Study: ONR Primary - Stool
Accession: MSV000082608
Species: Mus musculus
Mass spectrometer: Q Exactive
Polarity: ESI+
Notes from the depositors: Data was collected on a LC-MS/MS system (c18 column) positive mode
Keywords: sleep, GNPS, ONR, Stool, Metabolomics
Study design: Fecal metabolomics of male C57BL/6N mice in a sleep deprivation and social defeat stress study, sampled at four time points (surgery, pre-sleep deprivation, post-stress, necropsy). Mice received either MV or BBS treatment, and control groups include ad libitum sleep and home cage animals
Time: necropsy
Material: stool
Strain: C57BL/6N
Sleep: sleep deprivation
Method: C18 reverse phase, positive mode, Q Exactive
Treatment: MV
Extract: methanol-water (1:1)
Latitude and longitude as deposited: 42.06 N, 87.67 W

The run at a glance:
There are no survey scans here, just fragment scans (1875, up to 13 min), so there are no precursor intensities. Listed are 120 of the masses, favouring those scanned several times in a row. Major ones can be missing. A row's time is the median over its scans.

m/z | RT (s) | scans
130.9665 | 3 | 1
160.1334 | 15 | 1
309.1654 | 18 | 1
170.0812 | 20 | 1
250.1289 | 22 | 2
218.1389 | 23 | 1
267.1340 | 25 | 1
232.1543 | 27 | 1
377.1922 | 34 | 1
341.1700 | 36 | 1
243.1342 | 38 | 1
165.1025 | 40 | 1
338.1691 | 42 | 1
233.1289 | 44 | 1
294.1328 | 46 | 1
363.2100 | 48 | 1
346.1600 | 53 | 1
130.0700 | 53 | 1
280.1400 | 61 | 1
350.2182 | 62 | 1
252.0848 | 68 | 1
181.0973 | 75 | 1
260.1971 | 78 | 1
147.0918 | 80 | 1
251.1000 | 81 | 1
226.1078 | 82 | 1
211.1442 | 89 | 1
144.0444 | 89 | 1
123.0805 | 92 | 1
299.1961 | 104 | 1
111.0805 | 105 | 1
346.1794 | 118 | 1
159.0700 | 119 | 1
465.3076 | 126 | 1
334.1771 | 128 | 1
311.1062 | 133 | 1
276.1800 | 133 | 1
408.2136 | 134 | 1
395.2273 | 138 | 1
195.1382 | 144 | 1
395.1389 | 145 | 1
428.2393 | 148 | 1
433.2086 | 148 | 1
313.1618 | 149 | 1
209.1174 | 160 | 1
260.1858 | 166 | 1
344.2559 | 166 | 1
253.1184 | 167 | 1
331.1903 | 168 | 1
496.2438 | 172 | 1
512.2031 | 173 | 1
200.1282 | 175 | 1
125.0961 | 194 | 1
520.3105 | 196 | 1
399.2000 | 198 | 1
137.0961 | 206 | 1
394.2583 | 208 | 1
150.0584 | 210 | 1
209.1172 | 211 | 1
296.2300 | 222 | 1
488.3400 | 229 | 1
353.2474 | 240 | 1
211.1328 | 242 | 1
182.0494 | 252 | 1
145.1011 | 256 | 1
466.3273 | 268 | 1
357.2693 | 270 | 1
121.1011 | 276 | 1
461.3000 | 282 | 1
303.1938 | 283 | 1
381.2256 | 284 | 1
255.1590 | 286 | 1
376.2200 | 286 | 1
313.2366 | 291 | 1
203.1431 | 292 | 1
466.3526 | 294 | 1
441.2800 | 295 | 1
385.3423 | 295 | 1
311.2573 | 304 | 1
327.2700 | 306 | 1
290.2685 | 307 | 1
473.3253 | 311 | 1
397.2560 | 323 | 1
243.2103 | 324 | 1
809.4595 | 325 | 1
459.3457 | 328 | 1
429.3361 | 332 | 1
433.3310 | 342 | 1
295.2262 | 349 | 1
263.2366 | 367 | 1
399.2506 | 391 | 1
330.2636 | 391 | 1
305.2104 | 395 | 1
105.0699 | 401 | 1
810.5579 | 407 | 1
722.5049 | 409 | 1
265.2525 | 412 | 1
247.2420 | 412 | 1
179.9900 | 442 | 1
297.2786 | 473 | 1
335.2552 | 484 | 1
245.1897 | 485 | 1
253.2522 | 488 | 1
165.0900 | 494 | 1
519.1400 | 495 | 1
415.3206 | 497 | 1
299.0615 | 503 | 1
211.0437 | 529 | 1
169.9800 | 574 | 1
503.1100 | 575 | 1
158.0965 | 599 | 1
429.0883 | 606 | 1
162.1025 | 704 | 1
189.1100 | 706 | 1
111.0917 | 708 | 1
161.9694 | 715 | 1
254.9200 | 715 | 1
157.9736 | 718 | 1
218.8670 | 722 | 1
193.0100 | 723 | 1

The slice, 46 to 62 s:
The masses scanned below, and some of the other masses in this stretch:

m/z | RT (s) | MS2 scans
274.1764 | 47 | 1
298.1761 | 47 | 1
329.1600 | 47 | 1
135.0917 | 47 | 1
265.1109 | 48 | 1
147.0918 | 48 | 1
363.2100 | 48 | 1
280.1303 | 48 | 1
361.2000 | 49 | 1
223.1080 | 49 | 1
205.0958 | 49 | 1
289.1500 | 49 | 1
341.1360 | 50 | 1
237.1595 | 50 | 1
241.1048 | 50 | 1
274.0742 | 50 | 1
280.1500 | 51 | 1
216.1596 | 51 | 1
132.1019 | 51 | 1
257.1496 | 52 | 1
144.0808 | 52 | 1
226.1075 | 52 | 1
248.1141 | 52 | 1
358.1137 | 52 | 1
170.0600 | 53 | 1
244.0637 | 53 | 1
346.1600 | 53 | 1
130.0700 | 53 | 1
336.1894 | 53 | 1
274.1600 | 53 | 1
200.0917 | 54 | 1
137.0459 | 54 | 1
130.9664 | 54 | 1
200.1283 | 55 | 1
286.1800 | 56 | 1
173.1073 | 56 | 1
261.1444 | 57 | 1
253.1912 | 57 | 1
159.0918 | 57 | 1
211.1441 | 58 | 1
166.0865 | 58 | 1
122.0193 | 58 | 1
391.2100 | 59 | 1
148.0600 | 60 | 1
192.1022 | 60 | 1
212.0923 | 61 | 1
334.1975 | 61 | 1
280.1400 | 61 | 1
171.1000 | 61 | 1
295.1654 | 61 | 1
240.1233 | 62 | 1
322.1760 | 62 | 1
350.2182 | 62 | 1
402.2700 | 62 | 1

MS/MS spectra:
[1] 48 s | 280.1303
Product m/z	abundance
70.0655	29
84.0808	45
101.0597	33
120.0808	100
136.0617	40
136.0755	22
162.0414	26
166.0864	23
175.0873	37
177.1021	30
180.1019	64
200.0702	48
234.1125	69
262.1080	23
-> Tentatively asparaginyl-phenylalanine, NC(=O)CC(N)C(=O)NC(Cc1ccccc1)C(=O)O or a related isomer (C13H17N3O4, [M+H]+). Class: Carboxylic acids and derivatives.
Fragment ions:
200.0702 = C12H10NO2+
180.1019 = C10H14NO2+
177.1021 = C10H13N2O+
175.0873 = C10H11N2O+
166.0864 = C9H12NO2+
136.0755 = C8H10NO+
120.0808 = C8H10N+
101.0597 = C5H9O2+
84.0808 = C5H10N+
70.0655 = C4H8N+

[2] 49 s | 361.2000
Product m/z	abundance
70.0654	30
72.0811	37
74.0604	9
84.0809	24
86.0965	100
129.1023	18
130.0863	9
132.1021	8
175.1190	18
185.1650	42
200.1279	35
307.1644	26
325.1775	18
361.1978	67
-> Best ion formula, uncertain: C17H25N6O3+. Another ion of the same compound would help confirm this.
Fragment ions:
361.1978 = precursor
325.1775 = C17H21N6O+ loss of 2 H2O
307.1644 = C14H21N5O3+•
200.1279 = C10H18NO3+
185.1650 = C10H21N2O+
175.1190 = C6H15N4O2+
132.1021 = C6H14NO2+
130.0863 = C6H12NO2+
129.1023 = C6H13N2O+
86.0965 = C5H12N+
84.0809 = C5H10N+
74.0604 = C3H8NO+
72.0811 = C4H10N+
70.0654 = C4H8N+

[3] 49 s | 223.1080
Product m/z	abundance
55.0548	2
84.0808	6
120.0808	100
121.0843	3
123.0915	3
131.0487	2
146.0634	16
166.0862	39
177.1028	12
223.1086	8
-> Level 2: Glycyl-L-phenylalanine | C11H14N2O3 | [M+H]+ | NCC(=O)NC(Cc1ccccc1)C(=O)O Stereochemistry is not determined.
Fragment ions:
223.1086 = precursor
177.1028 = C10H13N2O+ loss of CH2O2
166.0862 = C9H12NO2+ loss of C2H3NO
131.0487 = C9H7O+ loss of C2H8N2O2
120.0808 = C8H10N+ phenylalanine immonium

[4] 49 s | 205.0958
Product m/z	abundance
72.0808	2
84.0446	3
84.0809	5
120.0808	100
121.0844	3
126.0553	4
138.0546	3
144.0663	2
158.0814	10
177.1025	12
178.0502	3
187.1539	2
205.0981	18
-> Low-mass fragments fit 158.0814 C7H12NO3+, 120.0808 C8H10N+.

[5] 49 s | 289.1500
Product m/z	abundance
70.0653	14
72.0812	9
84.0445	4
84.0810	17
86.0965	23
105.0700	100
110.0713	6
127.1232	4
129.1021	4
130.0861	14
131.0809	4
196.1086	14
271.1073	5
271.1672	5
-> Formula candidates: C11H21N4O5+ 0.55. If right, neutral C11H20N4O5, [M+H]+. If C11H21N4O5+: assigned ions: 196.1086 C9H14N3O2+, 130.0861 C6H12NO2+, 129.1021 C6H13N2O+, 110.0713 C5H8N3+, 105.0700 C8H9+, 86.0965 C5H12N+, 84.0810 C5H10N+, 72.0812 C4H10N+, 70.0653 C4H8N+.

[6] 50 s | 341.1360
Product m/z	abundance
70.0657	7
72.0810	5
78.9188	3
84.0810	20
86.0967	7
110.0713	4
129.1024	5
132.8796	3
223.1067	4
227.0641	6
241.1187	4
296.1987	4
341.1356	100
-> Low-mass fragments fit 129.1024 C6H13N2O+, 110.0713 C5H8N3+, 86.0967 C5H12N+, 84.0810 C5H10N+, 72.0810 C4H10N+, 70.0657 C4H8N+.

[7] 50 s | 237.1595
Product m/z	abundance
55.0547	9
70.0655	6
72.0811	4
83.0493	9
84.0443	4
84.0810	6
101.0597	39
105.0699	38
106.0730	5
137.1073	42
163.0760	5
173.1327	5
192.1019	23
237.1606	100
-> Likely formula C13H17NO2 ([M+NH4]+, ion C13H21N2O2+).
Fragment ions:
237.1606 = precursor
192.1019 = C11H14NO2+ loss of C2H7N
163.0760 = C10H11O2+ loss of C3H10N2
137.1073 = C8H13N2+
105.0699 = C8H9+
101.0597 = C5H9O2+
84.0810 = C5H10N+
84.0443 = C4H6NO+
83.0493 = C5H7O+
72.0811 = C4H10N+
70.0655 = C4H8N+
55.0547 = C4H7+
Chance of each structure for C13H17NO2 [M+NH4]+:
7% 3-pyridin-4-ylpropyl 3-methylbut-2-enoate, CC(C)=CC(=O)OCCCc1ccncc1
3% 4-(1,3-dihydroisoindol-2-yl)pentanoic acid, CC(CCC(=O)O)N1Cc2ccccc2C1
90% other

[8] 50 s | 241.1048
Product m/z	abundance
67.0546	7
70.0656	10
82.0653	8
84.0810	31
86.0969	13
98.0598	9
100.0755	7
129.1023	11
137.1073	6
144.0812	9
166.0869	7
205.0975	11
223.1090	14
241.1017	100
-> Low-mass fragments fit 166.0869 C9H12NO2+, 144.0812 C10H10N+, 137.1073 C8H13N2+, 129.1023 C6H13N2O+, 100.0755 C5H10NO+, 86.0969 C5H12N+, 84.0810 C5H10N+, 82.0653 C5H8N+, 70.0656 C4H8N+, 67.0546 C5H7+.

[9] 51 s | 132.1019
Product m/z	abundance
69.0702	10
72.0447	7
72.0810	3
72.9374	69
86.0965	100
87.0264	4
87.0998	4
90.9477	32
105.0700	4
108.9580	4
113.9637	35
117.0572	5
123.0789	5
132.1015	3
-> Likely formula C6H13NO2 ([M+H]+, ion C6H14NO2+).

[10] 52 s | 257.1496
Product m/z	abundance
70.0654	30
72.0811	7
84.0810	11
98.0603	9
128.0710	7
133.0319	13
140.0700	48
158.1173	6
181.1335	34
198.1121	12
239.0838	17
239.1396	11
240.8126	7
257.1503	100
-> Best ion formula, uncertain: C12H21N2O4+.
Fragment ions:
257.1503 = precursor
239.1396 = C12H19N2O3+ loss of H2O
198.1121 = C10H16NO3+ loss of C2H5NO
181.1335 = C10H17N2O+ loss of C2H4O3
158.1173 = C8H16NO2+ loss of C4H5NO2
140.0700 = C7H10NO2+
128.0710 = C6H10NO2+
98.0603 = C5H8NO+
84.0810 = C5H10N+
72.0811 = C4H10N+
70.0654 = C4H8N+

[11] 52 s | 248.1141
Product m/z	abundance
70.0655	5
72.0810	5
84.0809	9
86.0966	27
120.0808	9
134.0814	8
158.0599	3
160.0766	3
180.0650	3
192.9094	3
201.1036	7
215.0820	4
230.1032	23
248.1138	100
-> Likely formula C11H13N5O2 ([M+H]+, ion C11H14N5O2+). A better scan would help confirm this.
Fragment ions:
248.1138 = precursor
230.1032 = C11H12N5O+ loss of H2O
180.0650 = C7H8N4O2+•
120.0808 = C8H10N+
84.0809 = C5H10N+
72.0810 = C4H10N+
70.0655 = C4H8N+
Chance of each structure for C11H15N5O3 [M+H-H2O]+:
10% Galidesivir, N=c1[nH]cnc2c(C3NC(CO)C(O)C3O)c[nH]c12
90% other

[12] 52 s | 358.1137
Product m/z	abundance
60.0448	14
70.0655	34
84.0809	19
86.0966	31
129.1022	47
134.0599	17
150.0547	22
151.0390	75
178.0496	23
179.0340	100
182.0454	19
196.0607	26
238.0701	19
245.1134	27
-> Composition C15H20NO9+; not identified further. Class: Carboxylic acids and derivatives.
Fragment ions:
238.0701 = C11H12NO5+
196.0607 = C9H10NO4+
182.0454 = C8H8NO4+
179.0340 = C9H7O4+
178.0496 = C9H8NO3+
151.0390 = C8H7O3+
150.0547 = C8H8NO2+
134.0599 = C8H8NO+
86.0966 = C5H12N+
84.0809 = C5H10N+
70.0655 = C4H8N+
60.0448 = C2H6NO+

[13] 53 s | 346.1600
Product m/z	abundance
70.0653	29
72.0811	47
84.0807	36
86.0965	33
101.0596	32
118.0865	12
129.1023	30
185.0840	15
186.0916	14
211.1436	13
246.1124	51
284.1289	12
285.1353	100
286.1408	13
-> Low-mass fragments fit 129.1023 C6H13N2O+, 118.0865 C5H12NO2+, 101.0596 C5H9O2+, 86.0965 C5H12N+, 84.0807 C5H10N+, 72.0811 C4H10N+, 70.0653 C4H8N+.

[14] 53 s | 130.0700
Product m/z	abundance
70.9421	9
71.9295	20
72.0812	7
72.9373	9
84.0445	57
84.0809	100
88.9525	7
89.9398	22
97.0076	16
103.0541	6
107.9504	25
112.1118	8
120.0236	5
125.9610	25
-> Low-mass fragments fit 84.0809 C5H10N+, 72.0812 C4H10N+.

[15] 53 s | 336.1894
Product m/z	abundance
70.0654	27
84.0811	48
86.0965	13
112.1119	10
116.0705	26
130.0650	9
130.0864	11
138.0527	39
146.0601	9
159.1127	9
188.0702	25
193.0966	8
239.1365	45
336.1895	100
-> Best ion formula, uncertain: C15H27N3NaO4+. Another ion of the same compound would help confirm this.
Fragment ions:
336.1895 = precursor
239.1365 = C10H20N2NaO3+ loss of C5H7NO
193.0966 = C10H13N2O2+
159.1127 = C7H15N2O2+
146.0601 = C9H8NO+
138.0527 = C5H9NNaO2+
130.0864 = C6H12NO2+
130.0650 = C9H8N+
116.0705 = C5H10NO2+
112.1119 = C7H14N+
86.0965 = C5H12N+
84.0811 = C5H10N+
70.0654 = C4H8N+

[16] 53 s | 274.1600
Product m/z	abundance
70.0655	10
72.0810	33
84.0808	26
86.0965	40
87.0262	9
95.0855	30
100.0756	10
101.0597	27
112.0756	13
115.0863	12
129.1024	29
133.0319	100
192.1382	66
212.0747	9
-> Low-mass fragments fit 129.1024 C6H13N2O+, 115.0863 C5H11N2O+, 112.0756 C6H10NO+, 101.0597 C5H9O2+, 100.0756 C5H10NO+, 95.0855 C7H11+, 86.0965 C5H12N+, 84.0808 C5H10N+, 72.0810 C4H10N+, 70.0655 C4H8N+.

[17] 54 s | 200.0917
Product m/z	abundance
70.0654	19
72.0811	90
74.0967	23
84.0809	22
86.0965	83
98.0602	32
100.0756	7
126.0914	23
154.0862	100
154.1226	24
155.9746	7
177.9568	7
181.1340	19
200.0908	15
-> Likely formula C9H13NO4 ([M+H]+, ion C9H14NO4+).
Fragment ions:
200.0908 = precursor
154.0862 = C8H12NO2+ loss of CH2O2
126.0914 = C7H12NO+ loss of C2H2O3
100.0756 = C5H10NO+
98.0602 = C5H8NO+
86.0965 = C5H12N+
84.0809 = C5H10N+
72.0811 = C4H10N+
70.0654 = C4H8N+
Chance of each structure for C9H13NO4 [M+H]+:
30% 1-(2-oxobutanoyl)pyrrolidine-2-carboxylic acid, CCC(=O)C(=O)N1CCCC1C(=O)O
70% other

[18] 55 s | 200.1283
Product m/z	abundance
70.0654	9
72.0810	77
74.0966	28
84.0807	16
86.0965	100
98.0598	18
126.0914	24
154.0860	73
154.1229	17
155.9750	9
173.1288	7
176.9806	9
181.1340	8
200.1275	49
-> Composition C10H18NO3+; not identified further.
Fragment ions:
200.1275 = precursor
154.1229 = C9H16NO+ loss of CH2O2
154.0860 = C8H12NO2+ loss of C2H6O
126.0914 = C7H12NO+ loss of C3H6O2
98.0598 = C5H8NO+
86.0965 = C5H12N+
84.0807 = C5H10N+
74.0966 = C4H12N+
72.0810 = C4H10N+
70.0654 = C4H8N+

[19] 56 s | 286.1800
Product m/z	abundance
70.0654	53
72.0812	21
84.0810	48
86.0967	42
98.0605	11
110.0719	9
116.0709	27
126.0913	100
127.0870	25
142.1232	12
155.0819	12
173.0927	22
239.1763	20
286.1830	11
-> Best ion formula, uncertain: C18H24NO2+.
Fragment ions:
286.1830 = precursor
142.1232 = C8H16NO+
126.0913 = C7H12NO+
116.0709 = C5H10NO2+
98.0605 = C5H8NO+
86.0967 = C5H12N+
84.0810 = C5H10N+
72.0812 = C4H10N+
70.0654 = C4H8N+

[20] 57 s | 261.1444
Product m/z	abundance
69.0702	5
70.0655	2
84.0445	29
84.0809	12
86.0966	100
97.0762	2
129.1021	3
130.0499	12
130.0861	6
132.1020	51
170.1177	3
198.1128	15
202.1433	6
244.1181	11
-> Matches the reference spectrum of gamma-Glutamylleucine. Formula C11H20N2O5, ion [M+H]+, structure CC(C)CC(NC(=O)CCC(N)C(=O)O)C(=O)O. Isomers are not excluded. Compound class: Organic acids and derivatives / Carboxylic acids and derivatives.
Fragment ions:
244.1181 = C11H18NO5+ loss of NH3
198.1128 = C10H16NO3+ loss of CH5NO2
170.1177 = C9H16NO2+ loss of C2H5NO3
132.1020 = C6H14NO2+
130.0499 = C5H8NO3+
86.0966 = C5H12N+
84.0445 = C4H6NO+

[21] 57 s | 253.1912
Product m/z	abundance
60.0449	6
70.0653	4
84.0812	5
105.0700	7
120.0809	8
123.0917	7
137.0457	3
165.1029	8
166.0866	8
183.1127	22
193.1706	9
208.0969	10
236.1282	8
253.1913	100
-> Best ion formula, uncertain: C14H25N2O2+.
Fragment ions:
253.1913 = precursor
193.1706 = C12H21N2+ loss of C2H4O2
183.1127 = C9H15N2O2+ loss of C5H10
166.0866 = C9H12NO2+ loss of C5H13N
165.1029 = C9H13N2O+ loss of C5H12O
123.0917 = C7H11N2+
120.0809 = C8H10N+
105.0700 = C8H9+
84.0812 = C5H10N+
70.0653 = C4H8N+
60.0449 = C2H6NO+
Chance of each structure for C14H21NO2 [M+NH4]+:
15% 2-(pentan-2-ylamino)-3-phenylpropanoic acid, CCCC(C)NC(Cc1ccccc1)C(=O)O
85% other

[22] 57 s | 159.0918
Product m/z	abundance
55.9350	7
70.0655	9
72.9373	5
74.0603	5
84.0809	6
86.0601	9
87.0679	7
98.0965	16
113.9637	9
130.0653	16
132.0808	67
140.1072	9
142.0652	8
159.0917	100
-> Likely formula C10H10N2 ([M+H]+, ion C10H11N2+).
Fragment ions:
159.0917 = precursor
142.0652 = C10H8N+ loss of NH3
132.0808 = C9H10N+ loss of HCN
130.0653 = C9H8N+ loss of CH3N
70.0655 = C4H8N+ loss of C6H3N

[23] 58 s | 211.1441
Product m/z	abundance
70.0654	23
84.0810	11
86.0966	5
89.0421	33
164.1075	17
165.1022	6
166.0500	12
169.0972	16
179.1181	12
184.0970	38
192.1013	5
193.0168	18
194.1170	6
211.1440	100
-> Best ion formula, uncertain: C11H19N2O2+.

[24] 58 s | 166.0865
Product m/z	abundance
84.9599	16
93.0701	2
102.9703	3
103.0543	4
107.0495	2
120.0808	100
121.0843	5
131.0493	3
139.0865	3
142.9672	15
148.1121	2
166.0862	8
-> Composition C9H12NO2+; not identified further.
Fragment ions:
166.0862 = precursor
120.0808 = C8H10N+ loss of CH2O2

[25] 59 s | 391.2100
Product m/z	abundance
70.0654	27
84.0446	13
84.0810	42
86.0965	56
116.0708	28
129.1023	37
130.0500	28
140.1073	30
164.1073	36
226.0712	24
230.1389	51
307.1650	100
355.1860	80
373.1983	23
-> Low-mass fragments fit 164.1073 C10H14NO+, 140.1073 C8H14NO+, 130.0500 C5H8NO3+, 129.1023 C6H13N2O+, 116.0708 C5H10NO2+, 86.0965 C5H12N+, 84.0810 C5H10N+, 84.0446 C4H6NO+, 70.0654 C4H8N+.

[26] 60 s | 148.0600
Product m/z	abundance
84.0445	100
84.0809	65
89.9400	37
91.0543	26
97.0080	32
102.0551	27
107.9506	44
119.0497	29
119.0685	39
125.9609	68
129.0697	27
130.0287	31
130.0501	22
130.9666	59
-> [M+H]+ of C5H9NO4; best candidate, uncertain: glutamic acid, NC(CCC(=O)O)C(=O)O.

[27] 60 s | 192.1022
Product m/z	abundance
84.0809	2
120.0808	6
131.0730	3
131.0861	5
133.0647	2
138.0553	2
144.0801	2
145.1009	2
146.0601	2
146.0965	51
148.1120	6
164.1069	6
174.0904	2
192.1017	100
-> Composition C11H14NO2+; not identified further.
Fragment ions:
192.1017 = precursor
164.1069 = C10H14NO+ loss of CO
148.1120 = C10H14N+ loss of CO2
146.0965 = C10H12N+ loss of CH2O2
146.0601 = C9H8NO+ loss of C2H6O
133.0647 = C9H9O+ loss of C2H5NO
131.0861 = C10H11+ loss of CH3NO2
120.0808 = C8H10N+ loss of C3H4O2
84.0809 = C5H10N+

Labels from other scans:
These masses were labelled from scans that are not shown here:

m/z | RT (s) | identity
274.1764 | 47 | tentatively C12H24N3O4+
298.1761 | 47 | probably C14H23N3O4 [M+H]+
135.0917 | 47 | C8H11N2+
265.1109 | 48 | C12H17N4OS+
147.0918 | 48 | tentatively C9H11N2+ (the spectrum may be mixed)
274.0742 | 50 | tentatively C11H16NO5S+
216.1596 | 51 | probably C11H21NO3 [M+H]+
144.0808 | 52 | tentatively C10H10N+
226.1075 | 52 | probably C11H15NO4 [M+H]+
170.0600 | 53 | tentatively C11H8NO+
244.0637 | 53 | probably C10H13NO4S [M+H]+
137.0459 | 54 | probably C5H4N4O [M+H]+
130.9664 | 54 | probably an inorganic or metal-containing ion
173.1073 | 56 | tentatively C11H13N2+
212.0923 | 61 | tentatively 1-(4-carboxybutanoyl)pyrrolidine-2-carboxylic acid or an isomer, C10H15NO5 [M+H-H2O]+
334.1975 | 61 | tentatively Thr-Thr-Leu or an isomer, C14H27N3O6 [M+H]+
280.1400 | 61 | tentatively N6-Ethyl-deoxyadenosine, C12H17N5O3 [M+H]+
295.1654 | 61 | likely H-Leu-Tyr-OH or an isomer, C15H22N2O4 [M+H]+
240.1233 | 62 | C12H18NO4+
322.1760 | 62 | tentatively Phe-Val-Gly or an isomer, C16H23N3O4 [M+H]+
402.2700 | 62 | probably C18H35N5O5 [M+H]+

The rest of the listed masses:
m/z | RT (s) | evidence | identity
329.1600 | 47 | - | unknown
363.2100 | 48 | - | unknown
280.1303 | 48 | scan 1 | tentatively asparaginyl-phenylalanine or an isomer, C13H17N3O4 [M+H]+
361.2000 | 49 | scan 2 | tentatively C17H25N6O3+
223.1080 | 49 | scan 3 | putatively Glycyl-L-phenylalanine, C11H14N2O3 [M+H]+
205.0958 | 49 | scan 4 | unknown
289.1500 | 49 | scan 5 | unknown
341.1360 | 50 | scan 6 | unknown
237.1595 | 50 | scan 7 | probably C13H17NO2 [M+NH4]+
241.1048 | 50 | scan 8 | unknown
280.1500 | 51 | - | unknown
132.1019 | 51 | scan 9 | probably C6H13NO2 [M+H]+
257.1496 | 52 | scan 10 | tentatively C12H21N2O4+
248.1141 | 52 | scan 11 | probably C11H13N5O2 [M+H]+
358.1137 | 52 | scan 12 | C15H20NO9+
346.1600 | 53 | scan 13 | unknown
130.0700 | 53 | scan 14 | unknown
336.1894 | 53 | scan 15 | tentatively C15H27N3NaO4+
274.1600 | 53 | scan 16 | unknown
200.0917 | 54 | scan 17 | probably C9H13NO4 [M+H]+
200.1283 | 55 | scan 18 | C10H18NO3+
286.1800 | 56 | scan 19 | tentatively C18H24NO2+
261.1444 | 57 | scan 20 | putatively gamma-Glutamylleucine or an isomer, C11H20N2O5 [M+H]+
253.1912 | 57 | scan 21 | tentatively C14H25N2O2+
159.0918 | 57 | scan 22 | probably C10H10N2 [M+H]+
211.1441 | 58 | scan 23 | tentatively C11H19N2O2+
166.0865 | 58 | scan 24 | C9H12NO2+
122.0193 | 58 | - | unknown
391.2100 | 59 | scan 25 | unknown
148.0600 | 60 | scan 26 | tentatively glutamic acid, C5H9NO4 [M+H]+
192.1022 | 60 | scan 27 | C11H14NO2+
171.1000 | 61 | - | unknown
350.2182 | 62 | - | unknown